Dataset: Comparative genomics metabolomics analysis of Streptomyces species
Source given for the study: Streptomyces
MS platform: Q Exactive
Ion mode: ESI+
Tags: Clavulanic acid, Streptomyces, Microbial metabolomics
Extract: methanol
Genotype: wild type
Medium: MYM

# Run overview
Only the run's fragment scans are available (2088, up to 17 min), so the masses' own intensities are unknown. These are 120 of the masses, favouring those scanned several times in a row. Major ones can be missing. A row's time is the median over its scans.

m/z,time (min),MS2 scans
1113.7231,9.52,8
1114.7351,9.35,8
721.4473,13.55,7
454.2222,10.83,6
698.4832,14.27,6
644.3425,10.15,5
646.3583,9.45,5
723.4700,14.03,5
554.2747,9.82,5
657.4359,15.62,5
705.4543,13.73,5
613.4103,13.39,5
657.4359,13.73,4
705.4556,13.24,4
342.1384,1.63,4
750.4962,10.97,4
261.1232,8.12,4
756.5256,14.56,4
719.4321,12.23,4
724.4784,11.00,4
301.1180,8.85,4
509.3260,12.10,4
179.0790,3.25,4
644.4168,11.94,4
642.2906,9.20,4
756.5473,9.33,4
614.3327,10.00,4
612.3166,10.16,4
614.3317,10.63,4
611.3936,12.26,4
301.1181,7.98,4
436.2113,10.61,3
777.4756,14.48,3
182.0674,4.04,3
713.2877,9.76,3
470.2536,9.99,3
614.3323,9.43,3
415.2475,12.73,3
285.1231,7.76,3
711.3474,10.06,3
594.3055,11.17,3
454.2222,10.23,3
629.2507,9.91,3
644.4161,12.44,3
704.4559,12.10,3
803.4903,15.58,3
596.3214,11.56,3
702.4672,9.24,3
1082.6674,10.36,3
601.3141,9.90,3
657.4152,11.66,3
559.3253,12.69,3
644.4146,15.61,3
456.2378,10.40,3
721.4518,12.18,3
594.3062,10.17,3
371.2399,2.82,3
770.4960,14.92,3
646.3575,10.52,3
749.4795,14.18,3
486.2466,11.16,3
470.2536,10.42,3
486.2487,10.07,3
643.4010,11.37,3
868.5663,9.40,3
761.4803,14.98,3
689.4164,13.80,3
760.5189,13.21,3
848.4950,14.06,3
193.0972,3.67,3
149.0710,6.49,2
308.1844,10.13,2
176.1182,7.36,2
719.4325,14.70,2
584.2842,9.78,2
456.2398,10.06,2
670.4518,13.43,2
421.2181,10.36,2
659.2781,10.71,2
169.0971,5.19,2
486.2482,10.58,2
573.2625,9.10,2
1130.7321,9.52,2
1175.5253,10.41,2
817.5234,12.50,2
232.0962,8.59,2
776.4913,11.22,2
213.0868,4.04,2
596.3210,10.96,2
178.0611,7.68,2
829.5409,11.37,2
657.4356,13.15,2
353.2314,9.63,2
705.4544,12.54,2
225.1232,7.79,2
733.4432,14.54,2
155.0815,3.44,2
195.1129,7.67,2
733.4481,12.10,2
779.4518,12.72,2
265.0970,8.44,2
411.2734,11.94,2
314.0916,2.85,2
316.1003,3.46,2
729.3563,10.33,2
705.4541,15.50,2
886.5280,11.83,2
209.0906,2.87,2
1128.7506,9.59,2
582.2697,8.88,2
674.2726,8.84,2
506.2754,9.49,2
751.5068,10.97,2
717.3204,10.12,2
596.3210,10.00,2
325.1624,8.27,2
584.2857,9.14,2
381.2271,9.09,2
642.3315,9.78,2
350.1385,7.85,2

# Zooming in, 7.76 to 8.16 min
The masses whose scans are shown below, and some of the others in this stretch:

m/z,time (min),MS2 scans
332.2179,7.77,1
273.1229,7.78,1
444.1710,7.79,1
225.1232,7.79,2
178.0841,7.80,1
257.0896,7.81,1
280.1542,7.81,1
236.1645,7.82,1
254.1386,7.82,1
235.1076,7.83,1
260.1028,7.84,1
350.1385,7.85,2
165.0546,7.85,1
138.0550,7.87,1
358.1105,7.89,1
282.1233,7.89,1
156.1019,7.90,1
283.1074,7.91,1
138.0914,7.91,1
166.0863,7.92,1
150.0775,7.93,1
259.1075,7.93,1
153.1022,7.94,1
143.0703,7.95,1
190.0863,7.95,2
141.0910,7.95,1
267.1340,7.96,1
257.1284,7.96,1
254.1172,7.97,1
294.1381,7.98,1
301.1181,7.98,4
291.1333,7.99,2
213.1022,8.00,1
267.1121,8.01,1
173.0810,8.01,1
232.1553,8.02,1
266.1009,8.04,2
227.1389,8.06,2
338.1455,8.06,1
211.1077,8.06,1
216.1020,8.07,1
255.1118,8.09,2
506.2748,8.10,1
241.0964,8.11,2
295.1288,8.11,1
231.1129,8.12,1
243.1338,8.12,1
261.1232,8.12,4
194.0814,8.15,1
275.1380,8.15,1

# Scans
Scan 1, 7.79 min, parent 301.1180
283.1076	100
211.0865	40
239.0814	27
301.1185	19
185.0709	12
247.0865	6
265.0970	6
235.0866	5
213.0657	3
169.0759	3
Tentatively 3,4,5-trihydroxy-1-(9H-pyrido[3,4-b]indol-1-yl)pentan-1-one, O=C(CC(O)C(O)CO)c1nccc2c1[nH]c1ccccc12 (C16H16N2O4, [M+H]+). Class: Harmala alkaloids.
Fragment ions: 301.1185: precursor; 283.1076: C16H15N2O3+; 265.0970: C16H13N2O2+; 247.0865: C16H11N2O+; 239.0814: C14H11N2O2+; 235.0866: C15H11N2O+; 211.0865: C13H11N2O+; 185.0709: C11H9N2O+
Candidates for C16H16N2O4 [M+H]+, with the chance of each: 3,4,5-trihydroxy-1-(9H-pyrido[3,4-b]indol-1-yl)pentan-1-one, O=C(CC(O)C(O)CO)c1nccc2c1[nH]c1ccccc12 64%; 3,4,5-trihydroxy-2-(9H-pyrido[3,4-b]indol-1-yl)pentanal, O=CC(c1nccc2c1[nH]c1ccccc12)C(O)C(O)CO 3%; other 33%

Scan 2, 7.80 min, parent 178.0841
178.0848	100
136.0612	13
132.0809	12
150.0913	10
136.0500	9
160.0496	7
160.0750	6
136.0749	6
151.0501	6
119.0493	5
Ion formula probably C8H13NNaO2+. Another ion of the same compound would help confirm this.

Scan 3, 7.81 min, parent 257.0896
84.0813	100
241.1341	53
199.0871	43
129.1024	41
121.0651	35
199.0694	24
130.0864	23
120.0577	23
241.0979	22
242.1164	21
Ion C12H14N2NaO3+, likely [M+Na]+ of C12H14N2O3; structure open. Class: Carboxylic acids and derivatives. Another ion of the same compound would help confirm this.
Fragment ions: 199.0871: C12H11N2O+; 130.0864: C6H12NO2+; 121.0651: C8H9O+; 120.0577: C8H8O+•; 84.0813: C5H10N+

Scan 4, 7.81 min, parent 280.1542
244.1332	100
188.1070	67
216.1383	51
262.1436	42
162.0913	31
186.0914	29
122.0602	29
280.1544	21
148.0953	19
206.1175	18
Ion formula C15H22NO4+; adduct and structure open.
Fragment ions: 280.1544: precursor; 262.1436: C15H20NO3+; 244.1332: C15H18NO2+; 216.1383: C14H18NO+; 206.1175: C12H16NO2+; 188.1070: C12H14NO+; 186.0914: C12H12NO+; 162.0913: C10H12NO+; 122.0602: C7H8NO+

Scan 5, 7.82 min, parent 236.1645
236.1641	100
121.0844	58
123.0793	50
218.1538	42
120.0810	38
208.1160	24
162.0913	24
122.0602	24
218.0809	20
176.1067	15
Ion C14H22NO2+, likely [M+H]+ of C14H21NO2; structure open.
Fragment ions: 236.1641: precursor; 218.1538: C14H20NO+; 176.1067: C11H14NO+; 162.0913: C10H12NO+; 122.0602: C7H8NO+; 120.0810: C8H10N+

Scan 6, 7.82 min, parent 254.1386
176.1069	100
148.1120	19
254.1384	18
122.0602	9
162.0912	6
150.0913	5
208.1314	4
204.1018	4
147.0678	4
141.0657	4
Ion C13H20NO4+, likely [M+H]+ of C13H19NO4; structure open. Class: Carboxylic acids and derivatives.
Fragment ions: 254.1384: precursor; 176.1069: C11H14NO+; 162.0912: C10H12NO+; 150.0913: C9H12NO+; 148.1120: C10H14N+; 122.0602: C7H8NO+

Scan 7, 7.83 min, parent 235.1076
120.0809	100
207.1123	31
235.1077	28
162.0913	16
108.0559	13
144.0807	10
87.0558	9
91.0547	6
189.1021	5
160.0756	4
Comes out with scan 3, and the two masses fit one molecule, C12H14N2O3, as [M+Na]+ there and [M+H]+ here. Tentatively CYCLO(-PHE-SER), O=C1NC(Cc2ccccc2)C(=O)NC1CO or a related isomer (C12H14N2O3, [M+H]+). Class: Carboxylic acids and derivatives.
Fragment ions: 235.1077: precursor; 207.1123: C11H15N2O2+; 189.1021: C11H13N2O+; 162.0913: C10H12NO+; 160.0756: C10H10NO+; 144.0807: C10H10N+; 120.0809: C8H10N+; 91.0547: C7H7+; 87.0558: C3H7N2O+

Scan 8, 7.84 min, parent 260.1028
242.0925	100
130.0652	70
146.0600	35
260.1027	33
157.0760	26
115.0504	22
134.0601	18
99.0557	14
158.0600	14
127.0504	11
Level 3: related to the [M+H]+ ion of a known compound, CC(C)CC1NC(=O)C2CC3(O)c4ccccc4NC3N2C1=O, with -C4H8 (-56.0626 Da). 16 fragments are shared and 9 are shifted. Likely C13H13N3O3, observed as [M+H]+. The link is tentative.
Fragment ions: 260.1027: precursor; 242.0925: C13H12N3O2+; 158.0600: C10H8NO+; 157.0760: C10H9N2+; 146.0600: C9H8NO+; 134.0601: C8H8NO+; 130.0652: C9H8N+; 127.0504: C5H7N2O2+; 115.0504: C4H7N2O2+; 99.0557: C4H7N2O+

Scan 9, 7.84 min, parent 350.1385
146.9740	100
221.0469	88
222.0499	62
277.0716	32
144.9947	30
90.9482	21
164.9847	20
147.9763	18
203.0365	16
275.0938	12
No annotation.

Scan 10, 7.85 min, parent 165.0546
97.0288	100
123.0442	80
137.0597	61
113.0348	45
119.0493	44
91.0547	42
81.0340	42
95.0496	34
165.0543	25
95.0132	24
Ion formula C9H9O3+; adduct and structure open.
Fragment ions: 165.0543: precursor; 137.0597: C8H9O2+; 123.0442: C7H7O2+; 119.0493: C8H7O+; 97.0288: C5H5O2+; 95.0496: C6H7O+; 95.0132: C5H3O2+; 91.0547: C7H7+; 81.0340: C5H5O+

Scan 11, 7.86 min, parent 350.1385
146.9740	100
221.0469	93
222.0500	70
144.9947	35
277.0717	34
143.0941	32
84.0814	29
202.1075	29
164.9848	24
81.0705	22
Fragments with one fitting formula: 84.0814 C5H10N+, 81.0705 C6H9+. Commonly read as 84.0814 (lysine or pipecolate immonium), though other structures fit.

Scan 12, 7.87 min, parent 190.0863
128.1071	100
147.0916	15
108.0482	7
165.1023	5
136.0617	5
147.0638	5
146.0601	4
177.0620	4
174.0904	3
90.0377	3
Ion formula probably C11H12NO2+. Some main peaks are unassigned, so the spectrum may be mixed.

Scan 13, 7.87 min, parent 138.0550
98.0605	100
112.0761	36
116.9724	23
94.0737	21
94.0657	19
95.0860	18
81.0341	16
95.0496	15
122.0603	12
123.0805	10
Ion formula C7H8NO2+; adduct and structure open.
Fragment ions: 95.0496: C6H7O+; 94.0657: C6H8N+; 81.0341: C5H5O+

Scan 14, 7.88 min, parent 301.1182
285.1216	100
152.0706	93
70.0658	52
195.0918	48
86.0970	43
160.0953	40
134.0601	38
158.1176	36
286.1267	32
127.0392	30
Ion formula probably C16H17N2O4+. This scan alone may not settle the call.

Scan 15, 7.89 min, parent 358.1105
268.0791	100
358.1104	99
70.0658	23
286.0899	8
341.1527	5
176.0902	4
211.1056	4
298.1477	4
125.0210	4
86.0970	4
Ion C13H21NNaO9+, likely [M+Na]+ of C13H21NO9; structure open. Class: Organooxygen compounds.
Fragment ions: 358.1104: precursor; 286.0899: C10H17NNaO7+; 268.0791: C10H15NNaO6+; 70.0658: C4H8N+

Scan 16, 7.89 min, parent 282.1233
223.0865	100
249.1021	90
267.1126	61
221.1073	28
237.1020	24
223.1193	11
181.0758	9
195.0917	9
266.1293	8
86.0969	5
Ion formula probably C16H16N3O2+. This scan alone may not settle the call.

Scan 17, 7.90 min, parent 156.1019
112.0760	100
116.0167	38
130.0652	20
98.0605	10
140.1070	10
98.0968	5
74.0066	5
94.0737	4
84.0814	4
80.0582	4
Ion formula C8H14NO2+; adduct and structure open.
Fragment ions: 112.0760: C6H10NO+; 98.0968: C6H12N+; 98.0605: C5H8NO+

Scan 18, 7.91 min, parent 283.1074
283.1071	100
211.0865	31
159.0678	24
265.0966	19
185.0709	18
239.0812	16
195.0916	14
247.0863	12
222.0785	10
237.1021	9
Ion C16H15N2O3+, likely [M+H]+ of C16H14N2O3; structure open. Class: Harmala alkaloids.
Fragment ions: 283.1071: precursor; 247.0863: C16H11N2O+; 239.0812: C14H11N2O2+; 237.1021: C15H13N2O+; 222.0785: C14H10N2O+•; 211.0865: C13H11N2O+; 195.0916: C13H11N2+; 185.0709: C11H9N2O+; 159.0678: C10H9NO+•

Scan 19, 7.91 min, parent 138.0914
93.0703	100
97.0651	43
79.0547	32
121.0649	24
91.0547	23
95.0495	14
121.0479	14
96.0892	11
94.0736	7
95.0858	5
Ion formula C8H12NO+; adduct and structure open.
Fragment ions: 121.0649: C8H9O+; 97.0651: C6H9O+; 95.0858: C7H11+; 95.0495: C6H7O+; 93.0703: C7H9+; 91.0547: C7H7+; 79.0547: C6H7+

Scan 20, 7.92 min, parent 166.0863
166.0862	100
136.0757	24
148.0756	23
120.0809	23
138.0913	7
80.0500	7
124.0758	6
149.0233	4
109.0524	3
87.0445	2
Ion formula C9H12NO2+; adduct and structure open.
Fragment ions: 166.0862: precursor; 148.0756: C9H10NO+; 138.0913: C8H12NO+; 136.0757: C8H10NO+; 124.0758: C7H10NO+; 120.0809: C8H10N+; 109.0524: C6H7NO+•; 87.0445: C4H7O2+; 80.0500: C5H6N+

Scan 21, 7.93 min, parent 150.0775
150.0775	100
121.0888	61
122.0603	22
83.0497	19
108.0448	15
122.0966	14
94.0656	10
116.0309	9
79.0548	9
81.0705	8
Ion C6H8N5+, likely [M+H]+ of C6H7N5; structure open.

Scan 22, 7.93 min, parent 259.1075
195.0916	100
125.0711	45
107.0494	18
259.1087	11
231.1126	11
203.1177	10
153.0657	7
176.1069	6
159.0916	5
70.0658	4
Ion C14H15N2O3+, likely [M+H]+ of C14H14N2O3; structure open.
Fragment ions: 259.1087: precursor; 231.1126: C13H15N2O2+; 203.1177: C12H15N2O+; 195.0916: C13H11N2+; 176.1069: C11H14NO+; 159.0916: C10H11N2+; 153.0657: C7H9N2O2+; 125.0711: C6H9N2O+; 107.0494: C7H7O+
Candidates for C14H14N2O3 [M+H]+, with the chance of each: O=C1NC(Cc2ccc(O)cc2)C(=O)N2CCC=C12 40%; other 60%

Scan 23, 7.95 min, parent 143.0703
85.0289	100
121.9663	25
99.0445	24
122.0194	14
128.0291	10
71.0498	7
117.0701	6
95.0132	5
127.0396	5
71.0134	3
Ion formula C7H11O3+; adduct and structure open.
Fragment ions: 127.0396: C6H7O3+; 99.0445: C5H7O2+; 95.0132: C5H3O2+; 85.0289: C4H5O2+; 71.0498: C4H7O+

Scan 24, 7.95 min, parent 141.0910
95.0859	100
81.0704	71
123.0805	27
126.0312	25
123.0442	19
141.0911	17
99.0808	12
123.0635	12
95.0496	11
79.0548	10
Ion formula C8H13O2+; adduct and structure open.
Fragment ions: 141.0911: precursor; 123.0805: C8H11O+; 99.0808: C6H11O+; 95.0859: C7H11+; 95.0496: C6H7O+; 81.0704: C6H9+; 79.0548: C6H7+
Candidates, with the chance of each: 3-(oxan-2-yl)propanoic acid, O=C(O)CCC1CCCCO1 as [M+H-H2O]+ 22%; Dimedone, CC1(C)CC(=O)CC(=O)C1 as [M+H]+ 10%; 5-(1-hydroxy-2-methylpropyl)oxolan-2-one, CC(C)C(O)C1CCC(=O)O1 as [M+H-H2O]+ 6%; other 62%

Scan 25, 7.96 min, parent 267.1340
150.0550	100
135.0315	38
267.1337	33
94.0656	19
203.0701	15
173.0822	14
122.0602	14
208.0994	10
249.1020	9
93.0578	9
Ion C13H19N2O4+, likely [M+H]+ of C13H18N2O4; structure open.
Fragment ions: 267.1337: precursor; 203.0701: C12H11O3+; 150.0550: C8H8NO2+; 135.0315: C7H5NO2+•; 122.0602: C7H8NO+; 94.0656: C6H8N+

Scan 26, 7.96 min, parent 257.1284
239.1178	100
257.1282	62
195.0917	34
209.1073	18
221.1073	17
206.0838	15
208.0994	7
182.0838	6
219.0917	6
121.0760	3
Ion formula C15H17N2O2+; adduct and structure open. Class: Harmala alkaloids.
Fragment ions: 257.1282: precursor; 239.1178: C15H15N2O+; 221.1073: C15H13N2+; 209.1073: C14H13N2+; 206.0838: C14H10N2+•; 195.0917: C13H11N2+

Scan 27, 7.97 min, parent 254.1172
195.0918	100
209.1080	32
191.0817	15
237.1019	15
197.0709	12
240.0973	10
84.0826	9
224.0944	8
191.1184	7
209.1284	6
Probably not a sample metabolite as such: calcium adduct ion, CaC10H20N3O2+.

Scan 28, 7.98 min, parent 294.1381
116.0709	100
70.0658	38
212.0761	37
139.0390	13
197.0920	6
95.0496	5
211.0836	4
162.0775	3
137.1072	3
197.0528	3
Fragments with one fitting formula: 116.0709 C5H10NO2+, 70.0658 C4H8N+. Commonly read as 70.0658 (proline immonium), though other structures fit.

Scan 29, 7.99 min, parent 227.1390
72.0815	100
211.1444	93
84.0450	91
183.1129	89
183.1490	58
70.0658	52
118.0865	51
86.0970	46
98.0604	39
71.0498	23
Ion C11H19N2O3+, likely [M+H]+ of C11H18N2O3; structure open.
Fragment ions: 183.1490: C10H19N2O+; 183.1129: C9H15N2O2+; 118.0865: C5H12NO2+; 98.0604: C5H8NO+; 86.0970: C5H12N+; 84.0450: C4H6NO+; 72.0815: C4H10N+; 71.0498: C4H7O+; 70.0658: C4H8N+

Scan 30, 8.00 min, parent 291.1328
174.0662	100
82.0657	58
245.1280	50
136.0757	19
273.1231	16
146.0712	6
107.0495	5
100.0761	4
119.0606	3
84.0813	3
Ion C15H19N2O4+, likely [M+H]+ of C15H18N2O4; structure open. Class: Carboxylic acids and derivatives.
Fragment ions: 273.1231: C15H17N2O3+; 245.1280: C14H17N2O2+; 136.0757: C8H10NO+; 107.0495: C7H7O+; 82.0657: C5H8N+

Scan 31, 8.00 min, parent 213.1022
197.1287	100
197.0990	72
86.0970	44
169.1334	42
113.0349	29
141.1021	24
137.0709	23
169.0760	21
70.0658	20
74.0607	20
Ion formula probably C13H13N2O+. This scan alone may not settle the call. Some main peaks are unassigned, so the spectrum may be mixed.

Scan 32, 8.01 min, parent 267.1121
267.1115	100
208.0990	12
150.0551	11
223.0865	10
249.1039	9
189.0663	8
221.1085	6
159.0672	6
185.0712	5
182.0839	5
Neutral losses: C6H6 to 189.0663. Fragments with one fitting formula: 159.0672 C8H7N4+. Tentative formulas, best first: C8H19N4O4S+ 0.21.

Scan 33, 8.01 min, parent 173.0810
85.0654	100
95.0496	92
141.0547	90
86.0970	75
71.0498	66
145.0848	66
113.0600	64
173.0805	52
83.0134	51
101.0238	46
Neutral losses: CH4O to 141.0547, C2H4O2 to 113.0600. Fragments with one fitting formula: 141.0547 C7H9O3+, 113.0600 C6H9O2+, 101.0238 C4H5O3+, 95.0496 C6H7O+, 85.0654 C5H9O+, 83.0134 C4H3O2+, 71.0498 C4H7O+.

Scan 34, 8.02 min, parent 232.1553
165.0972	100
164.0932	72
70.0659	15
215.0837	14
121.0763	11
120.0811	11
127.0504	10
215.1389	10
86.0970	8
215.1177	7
Neutral losses: C5H8 to 164.0932. Fragments with one fitting formula: 164.0932 C7H10N5+, 121.0763 C7H9N2+, 86.0970 C5H12N+.

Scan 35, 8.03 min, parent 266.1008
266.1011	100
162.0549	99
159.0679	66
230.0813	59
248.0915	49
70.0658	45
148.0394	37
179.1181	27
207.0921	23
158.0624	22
Neutral losses: H2O to 248.0915, 2 H2O to 230.0813. Fragments with one fitting formula: 70.0658 C4H8N+. Commonly read as 70.0658 (proline immonium), though other structures fit.

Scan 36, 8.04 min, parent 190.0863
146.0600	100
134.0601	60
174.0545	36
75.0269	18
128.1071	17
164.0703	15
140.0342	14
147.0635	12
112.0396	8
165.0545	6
Ion formula probably C11H12NO2+.
Fragment ions: 174.0545: C10H8NO2+; 164.0703: C9H10NO2+; 146.0600: C9H8NO+; 134.0601: C8H8NO+; 112.0396: C5H6NO2+

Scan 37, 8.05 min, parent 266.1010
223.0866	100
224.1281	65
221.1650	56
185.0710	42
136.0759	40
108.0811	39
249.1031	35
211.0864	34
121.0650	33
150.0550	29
Ion formula probably C13H16NO5+. This scan alone may not settle the call. Some main peaks are unassigned, so the spectrum may be mixed.

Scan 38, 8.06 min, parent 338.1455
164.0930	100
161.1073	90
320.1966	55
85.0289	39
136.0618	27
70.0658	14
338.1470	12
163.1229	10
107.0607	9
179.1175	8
Ion C14H20N5O5+, likely [M+H]+ of C14H19N5O5; structure open. Class: Purine nucleosides.
Fragment ions: 338.1470: precursor; 179.1175: C10H15N2O+; 163.1229: C10H15N2+; 161.1073: C10H13N2+; 136.0618: C5H6N5+; 107.0607: C6H7N2+; 85.0289: C4H5O2+; 70.0658: C4H8N+

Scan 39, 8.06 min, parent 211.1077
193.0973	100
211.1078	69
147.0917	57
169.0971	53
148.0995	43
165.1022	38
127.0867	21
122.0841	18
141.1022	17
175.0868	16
Ion C10H15N2O3+, likely [M+H]+ of C10H14N2O3; structure open.
Fragment ions: 211.1078: precursor; 193.0973: C10H13N2O2+; 175.0868: C10H11N2O+; 169.0971: C8H13N2O2+; 165.1022: C9H13N2O+; 148.0995: C9H12N2+•; 147.0917: C9H11N2+; 141.1022: C7H13N2O+; 127.0867: C6H11N2O+; 122.0841: C7H10N2+•

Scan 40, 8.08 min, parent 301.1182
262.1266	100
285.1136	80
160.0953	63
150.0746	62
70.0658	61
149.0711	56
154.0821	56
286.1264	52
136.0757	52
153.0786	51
Ion formula C16H17N2O4+; adduct and structure open. This scan alone may not settle the call.

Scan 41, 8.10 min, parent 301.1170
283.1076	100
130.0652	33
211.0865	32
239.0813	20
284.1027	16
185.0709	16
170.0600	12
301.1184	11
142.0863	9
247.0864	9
Tentatively 3,4,5-trihydroxy-1-(9H-pyrido[3,4-b]indol-1-yl)pentan-1-one, O=C(CC(O)C(O)CO)c1nccc2c1[nH]c1ccccc12 (C16H16N2O4, [M+H]+). Class: Harmala alkaloids.
Fragment ions: 301.1184: precursor; 283.1076: C16H15N2O3+; 247.0864: C16H11N2O+; 239.0813: C14H11N2O2+; 211.0865: C13H11N2O+; 185.0709: C11H9N2O+; 170.0600: C11H8NO+; 142.0863: C7H12NO2+; 130.0652: C9H8N+
Candidates for C16H16N2O4 [M+H]+, with the chance of each: 3,4,5-trihydroxy-1-(9H-pyrido[3,4-b]indol-1-yl)pentan-1-one, O=C(CC(O)C(O)CO)c1nccc2c1[nH]c1ccccc12 60%; 3,4,5-trihydroxy-2-(9H-pyrido[3,4-b]indol-1-yl)pentanal, O=CC(c1nccc2c1[nH]c1ccccc12)C(O)C(O)CO 3%; other 37%

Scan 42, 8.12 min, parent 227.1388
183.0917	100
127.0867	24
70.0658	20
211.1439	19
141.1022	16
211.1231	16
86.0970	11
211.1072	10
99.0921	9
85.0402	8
Ion formula C11H19N2O3+; adduct and structure open. This scan alone may not settle the call. Some main peaks are unassigned, so the spectrum may be mixed.

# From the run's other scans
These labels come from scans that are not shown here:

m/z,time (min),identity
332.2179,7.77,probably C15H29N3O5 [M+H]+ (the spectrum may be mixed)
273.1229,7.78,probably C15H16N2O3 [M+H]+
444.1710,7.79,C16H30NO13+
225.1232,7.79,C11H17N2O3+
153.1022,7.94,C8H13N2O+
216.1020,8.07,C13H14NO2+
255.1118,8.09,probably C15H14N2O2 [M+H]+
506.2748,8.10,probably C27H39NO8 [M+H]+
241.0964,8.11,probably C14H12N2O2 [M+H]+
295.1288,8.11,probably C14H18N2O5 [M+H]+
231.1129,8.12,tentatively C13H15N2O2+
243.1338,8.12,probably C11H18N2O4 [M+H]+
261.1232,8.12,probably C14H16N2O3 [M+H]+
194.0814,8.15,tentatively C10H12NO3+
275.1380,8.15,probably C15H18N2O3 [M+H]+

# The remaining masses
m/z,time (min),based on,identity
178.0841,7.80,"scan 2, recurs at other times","tentatively C8H13NNaO2+ (perhaps background, or a peak's tail)"
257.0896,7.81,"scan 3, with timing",probably [M+Na]+ of the molecule that gives 235.1076 (tentatively CYCLO(-PHE-SER) or an isomer)
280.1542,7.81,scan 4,C15H22NO4+
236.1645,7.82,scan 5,probably C14H21NO2 [M+H]+
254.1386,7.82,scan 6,probably C13H19NO4 [M+H]+
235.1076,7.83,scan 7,"tentatively CYCLO(-PHE-SER) or an isomer, C12H14N2O3 [M+H]+"
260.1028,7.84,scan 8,probably C13H13N3O3 [M+H]+
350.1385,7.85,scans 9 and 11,unassigned
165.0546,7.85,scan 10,C9H9O3+
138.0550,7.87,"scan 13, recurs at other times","C7H8NO2+ (perhaps background, or a peak's tail)"
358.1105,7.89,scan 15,probably C13H21NO9 [M+Na]+
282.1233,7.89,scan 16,tentatively C16H16N3O2+
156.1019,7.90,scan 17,C8H14NO2+
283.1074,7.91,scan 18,probably C16H14N2O3 [M+H]+
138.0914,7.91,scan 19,C8H12NO+
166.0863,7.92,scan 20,C9H12NO2+
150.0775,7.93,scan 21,probably C6H7N5 [M+H]+
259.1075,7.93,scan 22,probably C14H14N2O3 [M+H]+
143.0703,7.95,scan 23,C7H11O3+
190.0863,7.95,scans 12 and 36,tentatively C11H12NO2+ (the spectrum may be mixed)
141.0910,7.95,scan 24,C8H13O2+
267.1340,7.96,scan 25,probably C13H18N2O4 [M+H]+
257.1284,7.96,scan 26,C15H17N2O2+
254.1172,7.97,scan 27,probably a calcium adduct ion
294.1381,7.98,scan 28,unassigned
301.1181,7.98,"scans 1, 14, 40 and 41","tentatively 3,4,5-trihydroxy-1-(9H-pyrido[3,4-b]indol-1-yl)pentan-1-one, C16H16N2O4 [M+H]+"
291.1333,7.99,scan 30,probably C15H18N2O4 [M+H]+
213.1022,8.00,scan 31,tentatively C13H13N2O+ (the spectrum may be mixed)
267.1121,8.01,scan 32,unassigned
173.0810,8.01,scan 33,unassigned
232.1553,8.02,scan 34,unassigned
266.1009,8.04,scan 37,tentatively C13H16NO5+ (the spectrum may be mixed)
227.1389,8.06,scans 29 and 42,probably C11H18N2O3 [M+H]+
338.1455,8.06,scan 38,probably C14H19N5O5 [M+H]+
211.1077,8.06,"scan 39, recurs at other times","probably C10H14N2O3 [M+H]+ (perhaps background, or a peak's tail)"

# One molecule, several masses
- At 7.83 min, 2 masses probably come from one molecule, tentatively CYCLO(-PHE-SER) or an isomer (C12H14N2O3): 235.1076 [M+H]+ and 257.0896 [M+Na]+.